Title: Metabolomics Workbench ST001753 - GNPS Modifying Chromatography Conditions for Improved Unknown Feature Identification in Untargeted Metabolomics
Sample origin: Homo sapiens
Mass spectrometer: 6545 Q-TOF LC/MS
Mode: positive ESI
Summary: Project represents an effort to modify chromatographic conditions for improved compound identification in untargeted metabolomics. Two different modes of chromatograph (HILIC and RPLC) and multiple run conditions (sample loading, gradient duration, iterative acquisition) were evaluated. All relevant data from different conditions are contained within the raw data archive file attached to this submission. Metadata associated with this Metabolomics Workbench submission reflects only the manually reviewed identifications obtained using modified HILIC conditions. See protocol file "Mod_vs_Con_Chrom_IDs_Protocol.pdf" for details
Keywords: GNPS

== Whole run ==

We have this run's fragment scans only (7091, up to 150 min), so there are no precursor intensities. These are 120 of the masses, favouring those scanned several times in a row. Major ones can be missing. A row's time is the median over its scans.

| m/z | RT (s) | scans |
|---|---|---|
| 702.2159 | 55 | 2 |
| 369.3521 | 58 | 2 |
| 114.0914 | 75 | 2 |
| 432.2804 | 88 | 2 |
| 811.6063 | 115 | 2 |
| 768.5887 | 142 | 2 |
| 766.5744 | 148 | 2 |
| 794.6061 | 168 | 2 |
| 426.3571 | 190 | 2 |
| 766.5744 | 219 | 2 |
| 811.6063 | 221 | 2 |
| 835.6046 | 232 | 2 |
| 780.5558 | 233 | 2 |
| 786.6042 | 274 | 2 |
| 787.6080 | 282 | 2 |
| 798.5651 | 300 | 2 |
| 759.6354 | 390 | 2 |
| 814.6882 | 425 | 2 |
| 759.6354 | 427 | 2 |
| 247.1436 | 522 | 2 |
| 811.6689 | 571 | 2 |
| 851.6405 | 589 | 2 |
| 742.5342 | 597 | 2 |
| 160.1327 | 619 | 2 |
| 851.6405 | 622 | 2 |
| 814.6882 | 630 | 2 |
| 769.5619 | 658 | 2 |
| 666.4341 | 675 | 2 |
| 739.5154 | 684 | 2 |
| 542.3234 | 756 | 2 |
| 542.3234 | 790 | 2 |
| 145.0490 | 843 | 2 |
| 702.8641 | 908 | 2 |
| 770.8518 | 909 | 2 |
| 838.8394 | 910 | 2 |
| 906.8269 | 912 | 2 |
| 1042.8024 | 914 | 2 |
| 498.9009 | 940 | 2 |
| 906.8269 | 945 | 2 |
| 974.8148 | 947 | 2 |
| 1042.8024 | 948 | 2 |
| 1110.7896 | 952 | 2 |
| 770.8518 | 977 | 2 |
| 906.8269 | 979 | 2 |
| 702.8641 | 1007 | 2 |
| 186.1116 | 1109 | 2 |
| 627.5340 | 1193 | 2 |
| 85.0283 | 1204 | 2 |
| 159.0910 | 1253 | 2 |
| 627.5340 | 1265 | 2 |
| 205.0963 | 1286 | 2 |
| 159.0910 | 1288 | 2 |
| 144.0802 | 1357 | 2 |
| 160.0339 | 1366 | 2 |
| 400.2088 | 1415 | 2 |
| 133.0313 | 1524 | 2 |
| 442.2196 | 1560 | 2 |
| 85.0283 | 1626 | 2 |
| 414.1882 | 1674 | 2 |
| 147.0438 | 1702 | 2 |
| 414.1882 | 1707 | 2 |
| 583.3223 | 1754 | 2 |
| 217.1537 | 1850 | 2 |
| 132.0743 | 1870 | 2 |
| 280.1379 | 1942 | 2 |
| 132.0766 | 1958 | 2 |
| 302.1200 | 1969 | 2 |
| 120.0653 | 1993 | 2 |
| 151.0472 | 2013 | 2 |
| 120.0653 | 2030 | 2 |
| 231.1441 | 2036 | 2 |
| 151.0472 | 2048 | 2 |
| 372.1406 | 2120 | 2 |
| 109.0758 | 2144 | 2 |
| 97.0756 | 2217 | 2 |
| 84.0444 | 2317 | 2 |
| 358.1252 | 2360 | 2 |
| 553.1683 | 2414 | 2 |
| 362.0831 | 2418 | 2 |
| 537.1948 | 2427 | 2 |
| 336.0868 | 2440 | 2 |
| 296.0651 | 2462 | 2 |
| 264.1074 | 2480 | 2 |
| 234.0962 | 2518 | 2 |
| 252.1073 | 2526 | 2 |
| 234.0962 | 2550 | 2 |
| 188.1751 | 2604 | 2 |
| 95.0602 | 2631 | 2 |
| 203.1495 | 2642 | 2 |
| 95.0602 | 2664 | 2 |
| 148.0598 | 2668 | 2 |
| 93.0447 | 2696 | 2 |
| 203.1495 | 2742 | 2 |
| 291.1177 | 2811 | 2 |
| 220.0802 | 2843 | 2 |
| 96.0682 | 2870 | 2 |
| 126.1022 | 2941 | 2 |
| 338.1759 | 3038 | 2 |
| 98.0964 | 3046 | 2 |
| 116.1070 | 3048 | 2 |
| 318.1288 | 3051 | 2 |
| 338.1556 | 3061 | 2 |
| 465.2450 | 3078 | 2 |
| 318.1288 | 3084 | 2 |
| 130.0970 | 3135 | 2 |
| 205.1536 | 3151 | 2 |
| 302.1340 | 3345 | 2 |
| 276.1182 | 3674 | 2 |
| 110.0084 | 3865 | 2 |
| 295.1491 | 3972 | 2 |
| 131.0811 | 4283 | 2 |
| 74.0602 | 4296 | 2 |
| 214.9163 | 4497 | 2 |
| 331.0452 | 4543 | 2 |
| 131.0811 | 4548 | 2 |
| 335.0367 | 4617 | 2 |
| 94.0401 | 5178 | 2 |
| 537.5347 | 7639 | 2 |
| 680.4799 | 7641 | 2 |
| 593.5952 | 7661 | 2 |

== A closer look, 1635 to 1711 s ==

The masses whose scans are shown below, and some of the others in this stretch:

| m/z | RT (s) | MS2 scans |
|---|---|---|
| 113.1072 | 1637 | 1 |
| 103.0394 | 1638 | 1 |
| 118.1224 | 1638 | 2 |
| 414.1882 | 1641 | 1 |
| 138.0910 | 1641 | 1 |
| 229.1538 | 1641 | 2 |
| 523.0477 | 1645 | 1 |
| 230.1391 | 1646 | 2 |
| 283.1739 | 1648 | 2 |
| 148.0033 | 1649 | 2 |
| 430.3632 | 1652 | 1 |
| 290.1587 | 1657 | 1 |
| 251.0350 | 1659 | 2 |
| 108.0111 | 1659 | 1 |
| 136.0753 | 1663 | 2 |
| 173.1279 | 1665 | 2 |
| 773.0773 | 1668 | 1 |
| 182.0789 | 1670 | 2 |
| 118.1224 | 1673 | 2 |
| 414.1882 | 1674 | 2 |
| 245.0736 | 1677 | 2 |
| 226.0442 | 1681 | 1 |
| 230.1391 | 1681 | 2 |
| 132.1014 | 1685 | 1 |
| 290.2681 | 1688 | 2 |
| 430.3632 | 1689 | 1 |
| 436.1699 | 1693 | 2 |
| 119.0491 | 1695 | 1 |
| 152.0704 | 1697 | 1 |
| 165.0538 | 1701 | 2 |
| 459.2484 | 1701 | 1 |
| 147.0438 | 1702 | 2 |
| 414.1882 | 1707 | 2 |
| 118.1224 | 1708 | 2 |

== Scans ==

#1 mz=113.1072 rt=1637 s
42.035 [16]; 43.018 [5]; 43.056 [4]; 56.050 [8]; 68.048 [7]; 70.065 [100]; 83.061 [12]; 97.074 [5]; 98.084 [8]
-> Ion formula C6H13N2+; adduct and structure open.

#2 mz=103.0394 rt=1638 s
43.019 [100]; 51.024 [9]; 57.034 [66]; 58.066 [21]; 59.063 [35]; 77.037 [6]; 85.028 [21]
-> Tentatively Acetoacetic acid, CC(=O)CC(=O)O (C4H6O3, [M+H]+).
Chance of each structure for C4H6O3 [M+H]+:
  Acetoacetic acid, CC(=O)CC(=O)O 0.59
  not listed 0.41

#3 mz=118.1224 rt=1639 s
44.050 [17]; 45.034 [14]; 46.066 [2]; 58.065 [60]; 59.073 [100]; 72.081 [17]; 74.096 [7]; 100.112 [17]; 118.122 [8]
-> [M+H]+ of C6H15NO, probably N,N-Diethylethanolamine, CCN(CC)CCO. Likely class: Organonitrogen compounds.
Chance of each structure for C6H15NO [M+H]+:
  N,N-Diethylethanolamine, CCN(CC)CCO 0.80
  not listed 0.20

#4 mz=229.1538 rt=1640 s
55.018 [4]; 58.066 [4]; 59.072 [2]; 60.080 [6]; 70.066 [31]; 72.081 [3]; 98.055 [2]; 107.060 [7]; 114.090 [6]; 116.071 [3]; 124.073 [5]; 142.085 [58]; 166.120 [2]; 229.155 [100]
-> [M]+ of C11H21N2O3; a weak lead is Tmap, CC(C(=O)N1CCCC1C(=O)[O-])[N+](C)(C)C or something close to it. Likely class: Carboxylic acids and derivatives.
Chance of each structure for C11H20N2O3 [M]+:
  Tmap, CC(C(=O)N1CCCC1C(=O)[O-])[N+](C)(C)C 0.39
  not listed 0.61

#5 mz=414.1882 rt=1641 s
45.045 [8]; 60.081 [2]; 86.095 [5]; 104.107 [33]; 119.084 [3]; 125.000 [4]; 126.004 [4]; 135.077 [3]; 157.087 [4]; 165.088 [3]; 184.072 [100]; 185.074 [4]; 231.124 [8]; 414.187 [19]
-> A weak lead: LPC 8:1;O2, C16H32NO9P, [M+H]+.

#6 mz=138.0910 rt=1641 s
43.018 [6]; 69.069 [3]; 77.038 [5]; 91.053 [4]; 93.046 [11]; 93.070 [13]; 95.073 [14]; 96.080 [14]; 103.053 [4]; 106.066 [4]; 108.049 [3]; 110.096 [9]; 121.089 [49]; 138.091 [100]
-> Ion C8H12NO+, likely [M+H]+ of C8H11NO; structure open.
Chance of each structure:
  2,4,6-Trimethylpyridine 1-oxide, Cc1cc(C)[n+]([O-])c(C)c1 as [M+H]+ 0.25
  1-hydroxy-2,4,5-trimethylpyridin-1-ium, Cc1cc(C)[n+](O)cc1C as [M]+ 0.13
  1-hydroxy-2,3,6-trimethylpyridin-1-ium, Cc1ccc(C)[n+](O)c1C as [M]+ 0.09
  1-hydroxy-2,3,4-trimethylpyridin-1-ium, Cc1cc[n+](O)c(C)c1C as [M]+ 0.07
  2,3,5-trimethyl-1-oxidopyridin-1-ium, Cc1cc(C)c(C)[n+]([O-])c1 as [M+H]+ 0.04
  not listed 0.42

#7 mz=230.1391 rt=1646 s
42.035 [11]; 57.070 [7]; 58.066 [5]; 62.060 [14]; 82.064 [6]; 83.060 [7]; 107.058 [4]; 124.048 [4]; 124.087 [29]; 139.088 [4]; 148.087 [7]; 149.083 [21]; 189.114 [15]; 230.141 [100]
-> Tentative composition C12H16N5+.

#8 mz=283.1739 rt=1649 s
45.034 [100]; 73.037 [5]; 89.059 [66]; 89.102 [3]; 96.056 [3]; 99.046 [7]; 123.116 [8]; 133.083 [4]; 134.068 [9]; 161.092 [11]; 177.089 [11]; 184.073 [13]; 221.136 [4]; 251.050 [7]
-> Tentative composition C12H27O7+. The call may need more than this one scan.
Chance of each structure for C12H26O7 [M+H]+:
  Hexaethylene glycol, OCCOCCOCCOCCOCCOCCO 0.39
  not listed 0.61

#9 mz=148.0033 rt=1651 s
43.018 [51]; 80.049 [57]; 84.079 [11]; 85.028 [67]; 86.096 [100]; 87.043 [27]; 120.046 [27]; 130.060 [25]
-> Ion formula C2H7NNaO3S+; adduct and structure open. Another ion of the same compound would help confirm this. Some main peaks are unassigned, so the spectrum may be mixed.

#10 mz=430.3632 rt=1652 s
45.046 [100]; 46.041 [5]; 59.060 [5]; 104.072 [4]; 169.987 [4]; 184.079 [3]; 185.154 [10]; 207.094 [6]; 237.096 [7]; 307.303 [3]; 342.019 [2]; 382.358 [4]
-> Formula candidates: C23H48N3O4+ 0.26.

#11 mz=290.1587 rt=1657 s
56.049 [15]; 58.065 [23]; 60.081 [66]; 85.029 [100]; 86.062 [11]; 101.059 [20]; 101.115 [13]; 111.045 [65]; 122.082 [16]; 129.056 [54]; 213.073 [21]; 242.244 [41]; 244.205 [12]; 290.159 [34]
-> Lipid: CAR 6:1;O2 (C13H23NO6, [M+H]+).

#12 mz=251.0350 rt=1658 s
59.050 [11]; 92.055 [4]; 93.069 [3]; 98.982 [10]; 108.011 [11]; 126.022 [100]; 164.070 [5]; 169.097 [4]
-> Ion formula C4H15N2O6S2+; adduct and structure open.

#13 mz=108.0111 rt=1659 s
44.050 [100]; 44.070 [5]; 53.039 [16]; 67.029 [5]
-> Ion C2H6NO2S+, likely [M+H]+ of C2H5NO2S; structure open.

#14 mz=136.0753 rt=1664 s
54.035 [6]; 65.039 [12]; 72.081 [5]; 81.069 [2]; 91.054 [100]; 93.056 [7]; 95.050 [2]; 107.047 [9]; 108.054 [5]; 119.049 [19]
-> Ion formula C8H10NO+; adduct and structure open. Likely class: Phenols.

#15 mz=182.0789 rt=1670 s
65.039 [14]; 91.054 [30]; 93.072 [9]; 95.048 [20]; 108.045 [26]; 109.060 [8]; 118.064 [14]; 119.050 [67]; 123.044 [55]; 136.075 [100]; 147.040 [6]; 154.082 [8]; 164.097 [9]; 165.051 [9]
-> Tyrosine, NC(Cc1ccc(O)cc1)C(=O)O or a close isomer (C9H11NO3, [M+H]+). Likely class: Carboxylic acids and derivatives.
Chance of each structure for C9H11NO3 [M+H]+:
  Tyrosine, NC(Cc1ccc(O)cc1)C(=O)O 0.43
  not listed 0.57

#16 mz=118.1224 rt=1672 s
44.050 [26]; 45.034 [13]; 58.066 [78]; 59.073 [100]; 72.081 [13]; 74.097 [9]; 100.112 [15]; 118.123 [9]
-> [M+H]+ of C6H15NO, probably N,N-Diethylethanolamine, CCN(CC)CCO. Likely class: Organonitrogen compounds.
Chance of each structure for C6H15NO [M+H]+:
  N,N-Diethylethanolamine, CCN(CC)CCO 0.80
  not listed 0.20

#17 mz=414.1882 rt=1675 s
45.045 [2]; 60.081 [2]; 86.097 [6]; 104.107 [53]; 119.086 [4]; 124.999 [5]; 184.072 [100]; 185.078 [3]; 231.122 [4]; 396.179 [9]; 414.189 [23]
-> A weak lead: LPC 8:1;O2, C16H32NO9P, [M+H]+.

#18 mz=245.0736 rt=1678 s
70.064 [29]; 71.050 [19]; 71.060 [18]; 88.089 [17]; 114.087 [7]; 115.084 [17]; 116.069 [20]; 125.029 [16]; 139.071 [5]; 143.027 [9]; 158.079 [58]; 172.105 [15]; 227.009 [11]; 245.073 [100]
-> Formula candidates: C7H14N2NaO6+ 0.14. Low-mass fragments fit 116.069 C5H10NO2+, 71.060 C3H7N2+.

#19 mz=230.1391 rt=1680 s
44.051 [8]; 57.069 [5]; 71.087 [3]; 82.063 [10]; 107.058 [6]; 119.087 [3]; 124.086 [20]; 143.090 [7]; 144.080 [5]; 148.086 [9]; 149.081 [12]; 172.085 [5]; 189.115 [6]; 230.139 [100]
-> Tentative composition C12H16N5+. The call may need more than this one scan.

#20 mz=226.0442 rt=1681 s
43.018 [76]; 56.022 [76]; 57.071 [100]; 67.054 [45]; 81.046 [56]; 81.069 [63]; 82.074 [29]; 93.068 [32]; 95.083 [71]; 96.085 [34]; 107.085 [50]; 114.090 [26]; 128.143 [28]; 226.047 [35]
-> Low-mass fragments fit 43.018 C2H3O+.

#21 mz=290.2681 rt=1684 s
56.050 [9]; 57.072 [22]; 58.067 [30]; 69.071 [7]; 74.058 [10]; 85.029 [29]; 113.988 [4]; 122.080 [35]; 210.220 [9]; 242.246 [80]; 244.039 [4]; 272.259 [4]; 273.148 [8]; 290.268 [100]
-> Ion formula C16H36NO3+; adduct and structure open. This scan alone may not settle the call.

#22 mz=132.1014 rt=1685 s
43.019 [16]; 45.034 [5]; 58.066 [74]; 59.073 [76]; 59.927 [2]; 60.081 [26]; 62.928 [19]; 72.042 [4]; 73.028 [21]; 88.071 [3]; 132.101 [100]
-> [M+H]+ of C6H13NO2; probably Beta-alanine betaine, C[N+](C)(C)CCC(=O)[O-] or a near isomer. Likely class: Organonitrogen compounds.

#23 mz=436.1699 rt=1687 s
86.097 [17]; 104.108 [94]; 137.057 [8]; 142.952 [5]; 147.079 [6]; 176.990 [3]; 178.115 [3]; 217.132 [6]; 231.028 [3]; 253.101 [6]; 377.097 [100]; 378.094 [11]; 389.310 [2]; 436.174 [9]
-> A weak lead: LPC 8:1;O2, C16H32NO9P, [M+Na]+.

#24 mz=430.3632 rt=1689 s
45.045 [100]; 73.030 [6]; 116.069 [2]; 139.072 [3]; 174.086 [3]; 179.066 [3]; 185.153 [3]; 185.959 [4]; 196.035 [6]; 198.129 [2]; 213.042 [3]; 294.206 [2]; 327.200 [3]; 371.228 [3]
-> Formula candidates: C23H48N3O4+ 0.32.

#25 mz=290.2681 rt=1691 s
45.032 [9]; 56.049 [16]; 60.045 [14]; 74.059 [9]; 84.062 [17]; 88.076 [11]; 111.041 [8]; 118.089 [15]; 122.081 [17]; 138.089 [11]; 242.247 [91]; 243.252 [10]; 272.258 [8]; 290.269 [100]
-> Ion C16H36NO3+, likely [M+H]+ of C16H35NO3; structure open. Likely class: Organonitrogen compounds.
Chance of each structure for C16H35NO3 [M+H]+:
  N,N-bis(2-hydroxyethyl)dodecan-1-amine oxide, CCCCCCCCCCCC[N+]([O-])(CCO)CCO 0.49
  not listed 0.51

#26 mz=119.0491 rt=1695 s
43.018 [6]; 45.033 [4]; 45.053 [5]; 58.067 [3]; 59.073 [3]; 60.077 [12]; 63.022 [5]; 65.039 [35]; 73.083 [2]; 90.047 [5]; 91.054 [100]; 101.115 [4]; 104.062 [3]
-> Ion formula C8H7O+; adduct and structure open.

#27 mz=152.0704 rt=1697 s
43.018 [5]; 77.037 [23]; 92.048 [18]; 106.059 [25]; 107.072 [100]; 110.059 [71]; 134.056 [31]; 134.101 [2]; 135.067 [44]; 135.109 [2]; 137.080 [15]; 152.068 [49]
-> Ion C8H10NO2+, likely [M+H]+ of C8H9NO2; structure open. Likely class: Pyridines and derivatives.
Chance of each structure for C8H9NO2 [M+H]+:
  2-(6-methyl-3-pyridinyl)acetic acid, Cc1ccc(CC(=O)O)cn1 0.16
  not listed 0.84

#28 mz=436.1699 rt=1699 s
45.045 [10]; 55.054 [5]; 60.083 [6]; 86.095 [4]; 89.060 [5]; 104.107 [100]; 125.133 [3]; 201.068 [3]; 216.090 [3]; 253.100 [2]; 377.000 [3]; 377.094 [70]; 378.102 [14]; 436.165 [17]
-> A weak lead: LPC 8:1;O2, C16H32NO9P, [M+Na]+.

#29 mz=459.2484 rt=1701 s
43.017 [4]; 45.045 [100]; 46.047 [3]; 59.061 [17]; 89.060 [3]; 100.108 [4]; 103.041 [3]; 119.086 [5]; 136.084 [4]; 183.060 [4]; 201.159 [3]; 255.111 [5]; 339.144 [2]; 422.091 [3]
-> Formula candidates: C25H35N2O6+ 0.16. Low-mass fragments fit 59.061 C2H7N2+.

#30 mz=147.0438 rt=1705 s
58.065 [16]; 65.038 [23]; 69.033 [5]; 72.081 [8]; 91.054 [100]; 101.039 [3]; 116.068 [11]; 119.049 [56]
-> Ion formula C9H7O2+; adduct and structure open.

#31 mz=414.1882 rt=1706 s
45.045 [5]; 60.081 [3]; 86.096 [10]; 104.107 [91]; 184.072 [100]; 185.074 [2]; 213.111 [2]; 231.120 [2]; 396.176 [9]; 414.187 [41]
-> A weak lead: LPC 8:1;O2, C16H32NO9P, [M+H]+.

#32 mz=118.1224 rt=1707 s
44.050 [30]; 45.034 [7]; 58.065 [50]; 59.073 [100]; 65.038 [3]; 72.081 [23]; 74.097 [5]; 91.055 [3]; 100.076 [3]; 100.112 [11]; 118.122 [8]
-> [M+H]+ of C6H15NO, probably N,N-Diethylethanolamine, CCN(CC)CCO. Likely class: Organonitrogen compounds.
Chance of each structure for C6H15NO [M+H]+:
  N,N-Diethylethanolamine, CCN(CC)CCO 0.80
  not listed 0.20

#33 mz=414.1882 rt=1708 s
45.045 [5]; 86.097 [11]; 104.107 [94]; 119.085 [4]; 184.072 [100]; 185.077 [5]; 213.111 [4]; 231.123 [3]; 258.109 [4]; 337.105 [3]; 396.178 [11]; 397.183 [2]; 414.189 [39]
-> A weak lead: LPC 8:1;O2, C16H32NO9P, [M+H]+.

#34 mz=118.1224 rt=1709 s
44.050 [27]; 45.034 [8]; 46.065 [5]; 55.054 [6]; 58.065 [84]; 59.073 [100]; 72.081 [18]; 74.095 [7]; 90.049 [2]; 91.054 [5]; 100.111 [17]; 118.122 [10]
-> [M+H]+ of C6H15NO, probably N,N-Diethylethanolamine, CCN(CC)CCO. Likely class: Organonitrogen compounds.
Chance of each structure for C6H15NO [M+H]+:
  N,N-Diethylethanolamine, CCN(CC)CCO 0.80
  not listed 0.20

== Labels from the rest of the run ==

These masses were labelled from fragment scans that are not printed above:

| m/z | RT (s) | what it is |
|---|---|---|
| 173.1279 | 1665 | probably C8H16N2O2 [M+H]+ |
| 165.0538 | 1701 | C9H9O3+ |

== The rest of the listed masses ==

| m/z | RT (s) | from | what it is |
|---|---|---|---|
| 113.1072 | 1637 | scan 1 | C6H13N2+ |
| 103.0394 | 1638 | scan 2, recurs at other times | tentatively Acetoacetic acid, C4H6O3 [M+H]+ (perhaps background, or a peak's tail) |
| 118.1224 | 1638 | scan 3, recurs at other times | likely N,N-Diethylethanolamine, C6H15NO [M+H]+, usually a lab contaminant (perhaps background, or a peak's tail) |
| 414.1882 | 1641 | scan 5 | tentatively LPC 8:1;O2, C16H32NO9P [M+H]+ |
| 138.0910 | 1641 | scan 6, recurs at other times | probably C8H11NO [M+H]+ (perhaps background, or a peak's tail) |
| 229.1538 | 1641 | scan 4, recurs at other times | tentatively Tmap or an isomer, C11H21N2O3 [M]+ (perhaps background, or a peak's tail) |
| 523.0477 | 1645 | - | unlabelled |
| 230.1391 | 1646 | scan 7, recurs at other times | tentatively C12H16N5+ (perhaps background, or a peak's tail) |
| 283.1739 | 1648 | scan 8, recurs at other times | tentatively C12H27O7+ (perhaps background, or a peak's tail) |
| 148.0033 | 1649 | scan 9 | probably C2H7NNaO3S+ (the spectrum may be mixed) |
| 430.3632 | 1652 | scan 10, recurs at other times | unlabelled (perhaps background, or a peak's tail) |
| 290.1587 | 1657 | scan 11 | CAR 6:1;O2, C13H23NO6 [M+H]+ |
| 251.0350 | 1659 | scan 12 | C4H15N2O6S2+ |
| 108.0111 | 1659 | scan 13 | probably C2H5NO2S [M+H]+ |
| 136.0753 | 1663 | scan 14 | C8H10NO+ |
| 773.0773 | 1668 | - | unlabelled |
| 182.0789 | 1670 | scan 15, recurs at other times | Tyrosine or an isomer, C9H11NO3 [M+H]+ (perhaps background, or a peak's tail) |
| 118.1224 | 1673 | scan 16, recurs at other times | likely N,N-Diethylethanolamine, C6H15NO [M+H]+, usually a lab contaminant (perhaps background, or a peak's tail) |
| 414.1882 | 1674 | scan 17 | tentatively LPC 8:1;O2, C16H32NO9P [M+H]+ |
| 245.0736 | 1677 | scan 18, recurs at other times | unlabelled (perhaps background, or a peak's tail) |
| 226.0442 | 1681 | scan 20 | unlabelled |
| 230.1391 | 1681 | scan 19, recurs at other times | tentatively C12H16N5+ (perhaps background, or a peak's tail) |
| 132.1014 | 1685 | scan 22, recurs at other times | likely Beta-alanine betaine or an isomer, C6H13NO2 [M+H]+ (perhaps background, or a peak's tail) |
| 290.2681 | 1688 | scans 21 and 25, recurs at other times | probably C16H35NO3 [M+H]+ (perhaps background, or a peak's tail) |
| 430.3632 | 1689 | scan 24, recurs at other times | unlabelled (perhaps background, or a peak's tail) |
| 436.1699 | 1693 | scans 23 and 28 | tentatively LPC 8:1;O2, C16H32NO9P [M+Na]+ |
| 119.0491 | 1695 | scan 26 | C8H7O+ |
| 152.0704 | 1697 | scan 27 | probably C8H9NO2 [M+H]+ |
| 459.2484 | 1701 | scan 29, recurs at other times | unlabelled (perhaps background, or a peak's tail) |
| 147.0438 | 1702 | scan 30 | C9H7O2+ |
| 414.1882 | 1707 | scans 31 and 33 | tentatively LPC 8:1;O2, C16H32NO9P [M+H]+ |
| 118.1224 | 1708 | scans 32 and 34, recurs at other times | likely N,N-Diethylethanolamine, C6H15NO [M+H]+, usually a lab contaminant (perhaps background, or a peak's tail) |